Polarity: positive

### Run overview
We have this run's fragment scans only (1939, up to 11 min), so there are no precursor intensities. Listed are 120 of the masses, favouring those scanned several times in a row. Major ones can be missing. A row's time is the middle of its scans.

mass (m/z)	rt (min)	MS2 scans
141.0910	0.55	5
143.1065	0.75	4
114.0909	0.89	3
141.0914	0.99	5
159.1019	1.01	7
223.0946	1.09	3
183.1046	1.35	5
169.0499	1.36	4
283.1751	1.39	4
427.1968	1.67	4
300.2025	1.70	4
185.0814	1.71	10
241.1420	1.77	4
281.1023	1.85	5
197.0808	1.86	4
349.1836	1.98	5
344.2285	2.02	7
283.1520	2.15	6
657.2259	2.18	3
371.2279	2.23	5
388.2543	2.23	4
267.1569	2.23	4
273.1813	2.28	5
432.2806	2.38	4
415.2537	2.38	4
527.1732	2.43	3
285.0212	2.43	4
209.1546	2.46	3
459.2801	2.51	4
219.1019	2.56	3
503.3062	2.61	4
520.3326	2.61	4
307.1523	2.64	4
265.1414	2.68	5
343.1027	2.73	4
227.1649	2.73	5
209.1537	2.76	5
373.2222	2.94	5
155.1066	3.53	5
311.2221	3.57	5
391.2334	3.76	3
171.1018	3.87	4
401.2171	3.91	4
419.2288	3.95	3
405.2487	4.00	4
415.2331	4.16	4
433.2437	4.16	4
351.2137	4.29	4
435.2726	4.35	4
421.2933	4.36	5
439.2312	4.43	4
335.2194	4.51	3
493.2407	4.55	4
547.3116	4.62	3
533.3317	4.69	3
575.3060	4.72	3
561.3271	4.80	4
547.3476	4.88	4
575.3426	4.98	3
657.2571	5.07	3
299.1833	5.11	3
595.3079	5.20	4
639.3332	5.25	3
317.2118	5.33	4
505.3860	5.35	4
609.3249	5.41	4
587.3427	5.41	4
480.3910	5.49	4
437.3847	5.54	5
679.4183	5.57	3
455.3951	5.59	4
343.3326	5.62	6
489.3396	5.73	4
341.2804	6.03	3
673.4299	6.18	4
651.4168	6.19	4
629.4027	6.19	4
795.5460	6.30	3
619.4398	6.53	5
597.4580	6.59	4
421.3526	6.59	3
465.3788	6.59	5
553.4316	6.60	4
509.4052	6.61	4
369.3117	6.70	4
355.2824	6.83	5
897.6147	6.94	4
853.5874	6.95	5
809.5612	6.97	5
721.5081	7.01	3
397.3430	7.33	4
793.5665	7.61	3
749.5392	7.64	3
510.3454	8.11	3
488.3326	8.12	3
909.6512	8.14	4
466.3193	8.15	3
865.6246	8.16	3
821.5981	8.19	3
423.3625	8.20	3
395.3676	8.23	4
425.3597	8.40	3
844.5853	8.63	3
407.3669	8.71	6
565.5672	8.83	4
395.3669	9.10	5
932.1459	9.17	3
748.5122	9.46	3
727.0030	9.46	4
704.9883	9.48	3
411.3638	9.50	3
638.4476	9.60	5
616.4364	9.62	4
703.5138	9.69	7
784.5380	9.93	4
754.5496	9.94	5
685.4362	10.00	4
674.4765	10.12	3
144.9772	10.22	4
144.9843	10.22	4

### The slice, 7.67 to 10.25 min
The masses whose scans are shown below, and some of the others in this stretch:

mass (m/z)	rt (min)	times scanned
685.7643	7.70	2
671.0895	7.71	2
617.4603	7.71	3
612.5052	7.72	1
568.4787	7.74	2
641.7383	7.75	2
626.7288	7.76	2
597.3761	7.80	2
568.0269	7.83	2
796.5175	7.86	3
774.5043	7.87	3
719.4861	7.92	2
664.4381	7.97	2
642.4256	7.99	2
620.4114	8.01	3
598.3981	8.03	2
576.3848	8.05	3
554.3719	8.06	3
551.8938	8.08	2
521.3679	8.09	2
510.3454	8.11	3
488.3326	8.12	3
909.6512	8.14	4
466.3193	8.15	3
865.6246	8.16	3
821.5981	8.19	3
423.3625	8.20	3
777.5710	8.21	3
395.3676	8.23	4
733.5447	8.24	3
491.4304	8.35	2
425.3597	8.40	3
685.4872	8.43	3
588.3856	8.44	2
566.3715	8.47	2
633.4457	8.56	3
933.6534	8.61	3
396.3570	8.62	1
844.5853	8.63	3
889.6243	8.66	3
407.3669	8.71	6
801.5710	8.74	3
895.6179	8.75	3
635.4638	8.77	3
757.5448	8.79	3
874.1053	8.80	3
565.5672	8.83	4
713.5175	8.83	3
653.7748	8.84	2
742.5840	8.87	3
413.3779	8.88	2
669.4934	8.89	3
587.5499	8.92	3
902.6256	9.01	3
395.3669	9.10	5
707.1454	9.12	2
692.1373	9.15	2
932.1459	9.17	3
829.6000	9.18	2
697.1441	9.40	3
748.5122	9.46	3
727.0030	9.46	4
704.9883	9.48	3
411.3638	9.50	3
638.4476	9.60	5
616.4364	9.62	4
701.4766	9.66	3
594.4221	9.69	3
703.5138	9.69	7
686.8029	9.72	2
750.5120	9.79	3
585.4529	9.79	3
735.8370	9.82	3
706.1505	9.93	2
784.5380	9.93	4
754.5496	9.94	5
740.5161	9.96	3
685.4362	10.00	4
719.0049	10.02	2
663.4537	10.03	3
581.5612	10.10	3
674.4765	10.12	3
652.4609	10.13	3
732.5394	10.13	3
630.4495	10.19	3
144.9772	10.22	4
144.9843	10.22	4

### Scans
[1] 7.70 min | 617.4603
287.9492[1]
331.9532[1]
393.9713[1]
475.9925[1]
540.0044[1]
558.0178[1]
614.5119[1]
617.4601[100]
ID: Best ion formula, uncertain: C32H66NaO9+. This ion alone may not settle the call.

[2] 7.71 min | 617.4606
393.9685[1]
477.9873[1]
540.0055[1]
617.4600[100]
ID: Best ion formula, uncertain: C32H66NaO9+. This ion alone may not settle the call.

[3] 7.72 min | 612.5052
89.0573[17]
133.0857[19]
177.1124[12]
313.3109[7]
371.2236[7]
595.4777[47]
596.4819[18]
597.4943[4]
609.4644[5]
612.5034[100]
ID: Best ion formula, uncertain: C32H70NO9+. This scan alone may not settle the call. (p = 0.73).
Peaks:
  313.3109: C20H41O2+
  595.4777: C32H67O9+ loss of NH3
  612.5034: C32H70NO9+ precursor
Candidates for C32H66O9 [M+NH4]+, with the chance of each:
  CCCCCCCCCCCCCCCCOCCOCCOCCOCCOCCOCCOCCOCCO 0.32
  something else 0.68

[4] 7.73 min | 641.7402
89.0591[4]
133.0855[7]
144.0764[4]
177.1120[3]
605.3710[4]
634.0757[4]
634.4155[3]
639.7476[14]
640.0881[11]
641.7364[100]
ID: Fragments with one fitting formula: 144.0764 C5H10N3O2+, 133.0855 C6H13O3+, 89.0591 C4H9O2+. No formula scored well. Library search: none.

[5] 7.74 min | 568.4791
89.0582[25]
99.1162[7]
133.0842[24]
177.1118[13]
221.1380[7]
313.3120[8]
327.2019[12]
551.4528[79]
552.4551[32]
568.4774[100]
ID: Best ion formula, uncertain: C30H66NO8+. This ion alone may not settle the call. (p = 0.81).
Peaks:
  99.1162: C7H15+
  327.2019: C14H31O8+
  551.4528: C30H63O8+ loss of NH3
  568.4774: C30H66NO8+ precursor

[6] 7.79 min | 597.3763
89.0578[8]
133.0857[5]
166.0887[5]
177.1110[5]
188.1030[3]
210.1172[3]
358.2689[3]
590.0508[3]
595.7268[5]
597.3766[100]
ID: Fragments with one fitting formula: 133.0857 C6H13O3+. No formula scored well. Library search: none.

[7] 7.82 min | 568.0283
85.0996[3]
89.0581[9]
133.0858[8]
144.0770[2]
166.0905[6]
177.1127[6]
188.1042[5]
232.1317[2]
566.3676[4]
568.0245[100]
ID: Fragments with one fitting formula: 133.0858 C6H13O3+. No formula scored well. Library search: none.

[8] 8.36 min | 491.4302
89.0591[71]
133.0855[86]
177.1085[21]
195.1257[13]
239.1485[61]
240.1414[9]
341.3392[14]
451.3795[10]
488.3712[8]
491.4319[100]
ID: C28H59O6+; most likely C28H58O6 as [M+H]+. No structure assigned. (p = 0.91). Class: Organooxygen compounds.
Peaks:
  239.1485: C10H23O6+
  341.3392: C22H45O2+
  491.4319: C28H59O6+ precursor
Candidates for C28H58O6 [M+H]+, with the chance of each:
  2-[2-[2-[2-(2-octadecoxyethoxy)ethoxy]ethoxy]ethoxy]ethanol, CCCCCCCCCCCCCCCCCCOCCOCCOCCOCCOCCO 0.46
  something else 0.54

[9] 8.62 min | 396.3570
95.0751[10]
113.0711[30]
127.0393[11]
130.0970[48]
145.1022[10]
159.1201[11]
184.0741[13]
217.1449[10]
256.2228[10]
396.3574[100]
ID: Fragments with one fitting formula: 130.0970 C5H12N3O+, 127.0393 C6H7O3+, 113.0711 C5H9N2O+. No formula scored well. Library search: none.

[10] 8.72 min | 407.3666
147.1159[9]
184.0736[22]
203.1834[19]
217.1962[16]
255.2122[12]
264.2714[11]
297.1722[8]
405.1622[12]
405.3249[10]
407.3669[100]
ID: Fragments with one fitting formula: 147.1159 C11H15+. No formula scored well. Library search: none.

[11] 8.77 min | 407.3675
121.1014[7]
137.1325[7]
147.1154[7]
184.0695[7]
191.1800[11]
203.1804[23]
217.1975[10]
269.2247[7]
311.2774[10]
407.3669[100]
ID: Composition C30H47+; not identified further. This scan alone may not settle the call.

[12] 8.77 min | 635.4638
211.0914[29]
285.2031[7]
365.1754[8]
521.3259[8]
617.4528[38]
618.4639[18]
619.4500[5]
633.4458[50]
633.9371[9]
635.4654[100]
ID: Best ion formula, uncertain: C41H63O5+. This scan alone may not settle the call.

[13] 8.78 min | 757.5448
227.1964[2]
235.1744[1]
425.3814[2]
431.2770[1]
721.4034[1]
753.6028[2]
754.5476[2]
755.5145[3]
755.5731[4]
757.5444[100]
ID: Best ion formula, uncertain: C40H78NaO11+. This ion alone may not settle the call.

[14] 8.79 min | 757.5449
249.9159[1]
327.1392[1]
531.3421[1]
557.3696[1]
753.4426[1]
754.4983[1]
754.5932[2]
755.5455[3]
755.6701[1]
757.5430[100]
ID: Best ion formula, uncertain: C40H78NaO11+. This ion alone may not settle the call.

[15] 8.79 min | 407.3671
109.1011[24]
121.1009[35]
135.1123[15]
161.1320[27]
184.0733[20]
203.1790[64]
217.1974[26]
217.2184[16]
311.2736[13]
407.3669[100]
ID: Fragments with one fitting formula: 161.1320 C12H17+, 135.1123 C5H15N2O2+, 121.1009 C9H13+, 109.1011 C8H13+. Ranked ion formulas (unconfirmed): C30H47+, score 0.46. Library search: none.

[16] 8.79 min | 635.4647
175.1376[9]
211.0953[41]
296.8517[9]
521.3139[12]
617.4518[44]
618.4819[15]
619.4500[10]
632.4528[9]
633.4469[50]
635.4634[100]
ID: Best ion formula, uncertain: C41H63O5+. This scan alone may not settle the call.

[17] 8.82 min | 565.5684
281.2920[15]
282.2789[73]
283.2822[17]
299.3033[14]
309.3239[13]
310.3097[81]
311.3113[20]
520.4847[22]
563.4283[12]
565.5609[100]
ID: Ranked ion formulas (unconfirmed): C36H73N2O2+, score 0.11. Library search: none.

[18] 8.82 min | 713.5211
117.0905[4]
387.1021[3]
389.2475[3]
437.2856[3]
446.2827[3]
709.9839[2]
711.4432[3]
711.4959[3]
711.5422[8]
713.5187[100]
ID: No formula scored well. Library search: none.

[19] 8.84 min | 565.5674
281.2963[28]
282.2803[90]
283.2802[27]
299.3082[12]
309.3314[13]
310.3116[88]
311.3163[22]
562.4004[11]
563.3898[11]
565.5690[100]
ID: Best ion formula, uncertain: C36H73N2O2+.

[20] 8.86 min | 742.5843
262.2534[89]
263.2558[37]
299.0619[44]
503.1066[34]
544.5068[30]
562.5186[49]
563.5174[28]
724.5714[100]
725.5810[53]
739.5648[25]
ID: Precursor loses H2O to 724.5714, C6H12O6 to 562.5186. No formula scored well. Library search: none.

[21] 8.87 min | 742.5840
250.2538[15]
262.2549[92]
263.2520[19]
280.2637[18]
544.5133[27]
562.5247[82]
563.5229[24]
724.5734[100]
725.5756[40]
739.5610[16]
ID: Best ion formula, uncertain: C42H80NO9+. This scan alone may not settle the call.

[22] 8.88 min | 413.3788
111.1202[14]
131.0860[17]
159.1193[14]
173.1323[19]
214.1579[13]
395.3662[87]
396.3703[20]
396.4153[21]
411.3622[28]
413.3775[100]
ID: Best ion formula, uncertain: C29H49O+.

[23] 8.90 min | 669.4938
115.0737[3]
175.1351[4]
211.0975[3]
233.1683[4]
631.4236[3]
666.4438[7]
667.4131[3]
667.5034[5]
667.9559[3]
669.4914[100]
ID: No formula scored well. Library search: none.

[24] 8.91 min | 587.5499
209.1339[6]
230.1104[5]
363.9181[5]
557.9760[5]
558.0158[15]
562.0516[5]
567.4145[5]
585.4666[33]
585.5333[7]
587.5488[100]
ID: Best ion formula, uncertain: C36H72N2NaO2+. This ion alone may not settle the call.

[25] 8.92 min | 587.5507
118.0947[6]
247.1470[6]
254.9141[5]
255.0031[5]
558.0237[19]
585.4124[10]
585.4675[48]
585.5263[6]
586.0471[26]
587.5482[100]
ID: No formula scored well. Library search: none.

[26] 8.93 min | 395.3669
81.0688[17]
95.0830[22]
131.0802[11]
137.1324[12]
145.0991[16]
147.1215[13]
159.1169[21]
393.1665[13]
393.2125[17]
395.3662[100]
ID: Best ion formula, uncertain: C29H47+.

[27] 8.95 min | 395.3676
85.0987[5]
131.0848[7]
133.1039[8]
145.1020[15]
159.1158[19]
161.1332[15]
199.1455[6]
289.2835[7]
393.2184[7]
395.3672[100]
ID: Best ion formula, uncertain: C29H47+. This scan alone may not settle the call.

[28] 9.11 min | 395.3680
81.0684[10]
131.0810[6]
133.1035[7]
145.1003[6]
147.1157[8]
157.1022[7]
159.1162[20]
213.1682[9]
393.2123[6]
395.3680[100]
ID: Composition C29H47+; not identified further. This scan alone may not settle the call.

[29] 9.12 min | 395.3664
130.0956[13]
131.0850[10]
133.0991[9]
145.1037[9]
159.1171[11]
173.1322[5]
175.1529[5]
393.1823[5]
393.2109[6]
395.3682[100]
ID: Best ion formula, uncertain: C29H47+.

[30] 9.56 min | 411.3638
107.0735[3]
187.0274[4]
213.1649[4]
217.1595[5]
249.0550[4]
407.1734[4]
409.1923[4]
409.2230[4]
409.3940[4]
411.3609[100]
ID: Best ion formula, uncertain: C29H47O+. This scan alone may not settle the call.

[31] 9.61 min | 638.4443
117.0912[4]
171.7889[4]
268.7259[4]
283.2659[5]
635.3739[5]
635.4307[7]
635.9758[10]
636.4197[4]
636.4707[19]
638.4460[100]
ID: Fragments with one fitting formula: 117.0912 C6H13O2+. No formula scored well. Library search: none.

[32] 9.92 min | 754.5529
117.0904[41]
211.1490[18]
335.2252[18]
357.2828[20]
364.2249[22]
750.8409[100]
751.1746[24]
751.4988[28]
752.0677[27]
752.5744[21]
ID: No formula scored well. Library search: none.

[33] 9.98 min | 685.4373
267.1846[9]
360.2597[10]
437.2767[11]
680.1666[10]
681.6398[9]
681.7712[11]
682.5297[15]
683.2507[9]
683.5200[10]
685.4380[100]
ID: Best ion formula, uncertain: C42H63NaO4P+. This ion alone may not settle the call.

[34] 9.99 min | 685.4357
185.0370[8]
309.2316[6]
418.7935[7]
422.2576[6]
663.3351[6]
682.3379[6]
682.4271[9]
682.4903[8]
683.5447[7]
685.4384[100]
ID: Composition C42H63NaO4P+; not identified further. This ion alone may not settle the call.

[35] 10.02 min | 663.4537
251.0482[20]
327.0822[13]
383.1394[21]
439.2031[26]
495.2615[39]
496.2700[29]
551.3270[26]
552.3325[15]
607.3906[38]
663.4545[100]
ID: Composition C42H64O4P+; not identified further.

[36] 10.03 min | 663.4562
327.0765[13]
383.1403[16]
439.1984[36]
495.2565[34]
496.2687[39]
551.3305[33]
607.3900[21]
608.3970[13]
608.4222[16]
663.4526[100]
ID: Composition C42H64O4P+; not identified further. This scan alone may not settle the call.

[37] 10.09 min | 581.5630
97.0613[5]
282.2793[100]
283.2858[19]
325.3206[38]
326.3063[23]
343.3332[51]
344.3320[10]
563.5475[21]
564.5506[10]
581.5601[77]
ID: [M+H]+ of C36H72N2O3; a weak lead is CCCCCCCCCCCCCCCC(=O)NCCN(CCO)C(=O)CCCCCCCCCCCCCCC or something close to it. (p = 0.55). Class: Fatty Acyls.
Peaks:
  282.2793: C18H36NO+
  325.3206: C20H41N2O+
  326.3063: C20H40NO2+
  563.5475: C36H71N2O2+ loss of H2O
  581.5601: C36H73N2O3+ precursor

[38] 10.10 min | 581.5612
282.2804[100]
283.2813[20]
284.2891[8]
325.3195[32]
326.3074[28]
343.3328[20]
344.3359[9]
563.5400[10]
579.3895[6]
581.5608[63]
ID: Composition C36H73N2O3+; not identified further. This scan alone may not settle the call.

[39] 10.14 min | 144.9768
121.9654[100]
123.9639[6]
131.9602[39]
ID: Reads as inorganic or metal-containing ion. (p = 0.80)

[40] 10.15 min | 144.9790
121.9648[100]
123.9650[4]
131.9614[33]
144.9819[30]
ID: Reads as inorganic or metal-containing ion. (p = 0.80)

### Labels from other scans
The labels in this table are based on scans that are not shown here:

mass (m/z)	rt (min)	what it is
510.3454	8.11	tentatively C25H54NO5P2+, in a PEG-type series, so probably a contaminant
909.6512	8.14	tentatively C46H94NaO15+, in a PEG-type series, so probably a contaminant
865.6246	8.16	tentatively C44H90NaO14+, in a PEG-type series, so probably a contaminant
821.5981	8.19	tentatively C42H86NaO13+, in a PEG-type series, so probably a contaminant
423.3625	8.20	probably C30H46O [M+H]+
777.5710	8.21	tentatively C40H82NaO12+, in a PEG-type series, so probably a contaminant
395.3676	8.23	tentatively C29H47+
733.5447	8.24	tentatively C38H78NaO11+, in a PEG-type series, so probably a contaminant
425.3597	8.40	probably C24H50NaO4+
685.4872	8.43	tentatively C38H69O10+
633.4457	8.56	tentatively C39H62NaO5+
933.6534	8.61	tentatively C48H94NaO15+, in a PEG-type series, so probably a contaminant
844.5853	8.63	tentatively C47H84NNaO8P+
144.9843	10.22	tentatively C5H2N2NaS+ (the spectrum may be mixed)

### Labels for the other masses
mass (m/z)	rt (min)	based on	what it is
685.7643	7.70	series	likely a PEG-type polymer or detergent, one of a series with steps of C2H4O
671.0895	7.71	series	likely a PEG-type polymer or detergent, one of a series with steps of C2H4O
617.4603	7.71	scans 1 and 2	tentatively C32H66NaO9+
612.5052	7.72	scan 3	tentatively C32H70NO9+
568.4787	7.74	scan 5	tentatively C30H66NO8+
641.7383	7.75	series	likely a PEG-type polymer or detergent, one of a series with steps of C2H4O
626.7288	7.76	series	likely a PEG-type polymer or detergent, one of a series with steps of C2H4O
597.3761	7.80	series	likely a PEG-type polymer or detergent, one of a series with steps of C2H4O
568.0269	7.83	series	likely a PEG-type polymer or detergent, one of a series with steps of C2H4O
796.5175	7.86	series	likely a PEG-type polymer or detergent, one of a series with steps of C2H4O
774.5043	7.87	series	likely a PEG-type polymer or detergent, one of a series with steps of C2H4O
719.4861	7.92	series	likely a PEG-type polymer or detergent, one of a series with steps of C2H4O
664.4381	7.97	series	likely a PEG-type polymer or detergent, one of a series with steps of C2H4O
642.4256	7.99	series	likely a PEG-type polymer or detergent, one of a series with steps of C2H4O
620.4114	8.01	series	likely a PEG-type polymer or detergent, one of a series with steps of C2H4O
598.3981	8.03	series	likely a PEG-type polymer or detergent, one of a series with steps of C2H4O
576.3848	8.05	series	likely a PEG-type polymer or detergent, one of a series with steps of C2H4O
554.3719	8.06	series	likely a PEG-type polymer or detergent, one of a series with steps of C2H4O
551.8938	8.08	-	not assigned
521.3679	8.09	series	likely a PEG-type polymer or detergent, one of a series with steps of C2H4O
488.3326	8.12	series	likely a PEG-type polymer or detergent, one of a series with steps of C2H4O
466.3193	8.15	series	likely a PEG-type polymer or detergent, one of a series with steps of C2H4O
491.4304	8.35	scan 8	probably C28H58O6 [M+H]+
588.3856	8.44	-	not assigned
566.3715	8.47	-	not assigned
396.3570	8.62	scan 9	not assigned
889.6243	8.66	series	likely a PEG-type polymer or detergent, one of a series with steps of C2H4O
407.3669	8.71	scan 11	probably C30H47+
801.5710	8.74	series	likely a PEG-type polymer or detergent, one of a series with steps of C2H4O
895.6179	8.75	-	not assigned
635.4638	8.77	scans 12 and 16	tentatively C41H63O5+
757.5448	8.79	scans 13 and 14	tentatively C40H78NaO11+, in a PEG-type series, so probably a contaminant
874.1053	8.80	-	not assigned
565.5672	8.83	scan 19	tentatively C36H73N2O2+
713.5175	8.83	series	likely a PEG-type polymer or detergent, one of a series with steps of C2H4O
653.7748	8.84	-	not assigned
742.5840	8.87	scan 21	tentatively C42H80NO9+
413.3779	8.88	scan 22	tentatively C29H49O+
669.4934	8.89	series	likely a PEG-type polymer or detergent, one of a series with steps of C2H4O
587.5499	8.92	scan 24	tentatively C36H72N2NaO2+
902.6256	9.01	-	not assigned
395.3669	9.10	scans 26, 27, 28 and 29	tentatively C29H47+
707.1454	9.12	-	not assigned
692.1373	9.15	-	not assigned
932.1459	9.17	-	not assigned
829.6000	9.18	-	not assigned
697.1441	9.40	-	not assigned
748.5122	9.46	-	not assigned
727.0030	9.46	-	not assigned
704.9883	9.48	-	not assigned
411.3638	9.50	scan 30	tentatively C29H47O+
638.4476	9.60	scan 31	not assigned
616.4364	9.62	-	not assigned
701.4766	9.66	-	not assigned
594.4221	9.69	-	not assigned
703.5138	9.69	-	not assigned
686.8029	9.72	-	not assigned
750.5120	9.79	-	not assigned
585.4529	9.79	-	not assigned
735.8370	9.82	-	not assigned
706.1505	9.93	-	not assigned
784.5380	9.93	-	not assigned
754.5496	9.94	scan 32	not assigned
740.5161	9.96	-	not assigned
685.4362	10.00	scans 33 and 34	tentatively C42H63NaO4P+
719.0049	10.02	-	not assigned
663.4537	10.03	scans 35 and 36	probably C42H64O4P+
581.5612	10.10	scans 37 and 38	tentatively CCCCCCCCCCCCCCCC(=O)NCCN(CCO)C(=O)CCCCCCCCCCCCCCC or an isomer, C36H72N2O3 [M+H]+, usually a lab contaminant
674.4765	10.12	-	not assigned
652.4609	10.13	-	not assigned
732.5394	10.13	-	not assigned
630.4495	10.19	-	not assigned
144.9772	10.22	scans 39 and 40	probably an inorganic or metal-containing ion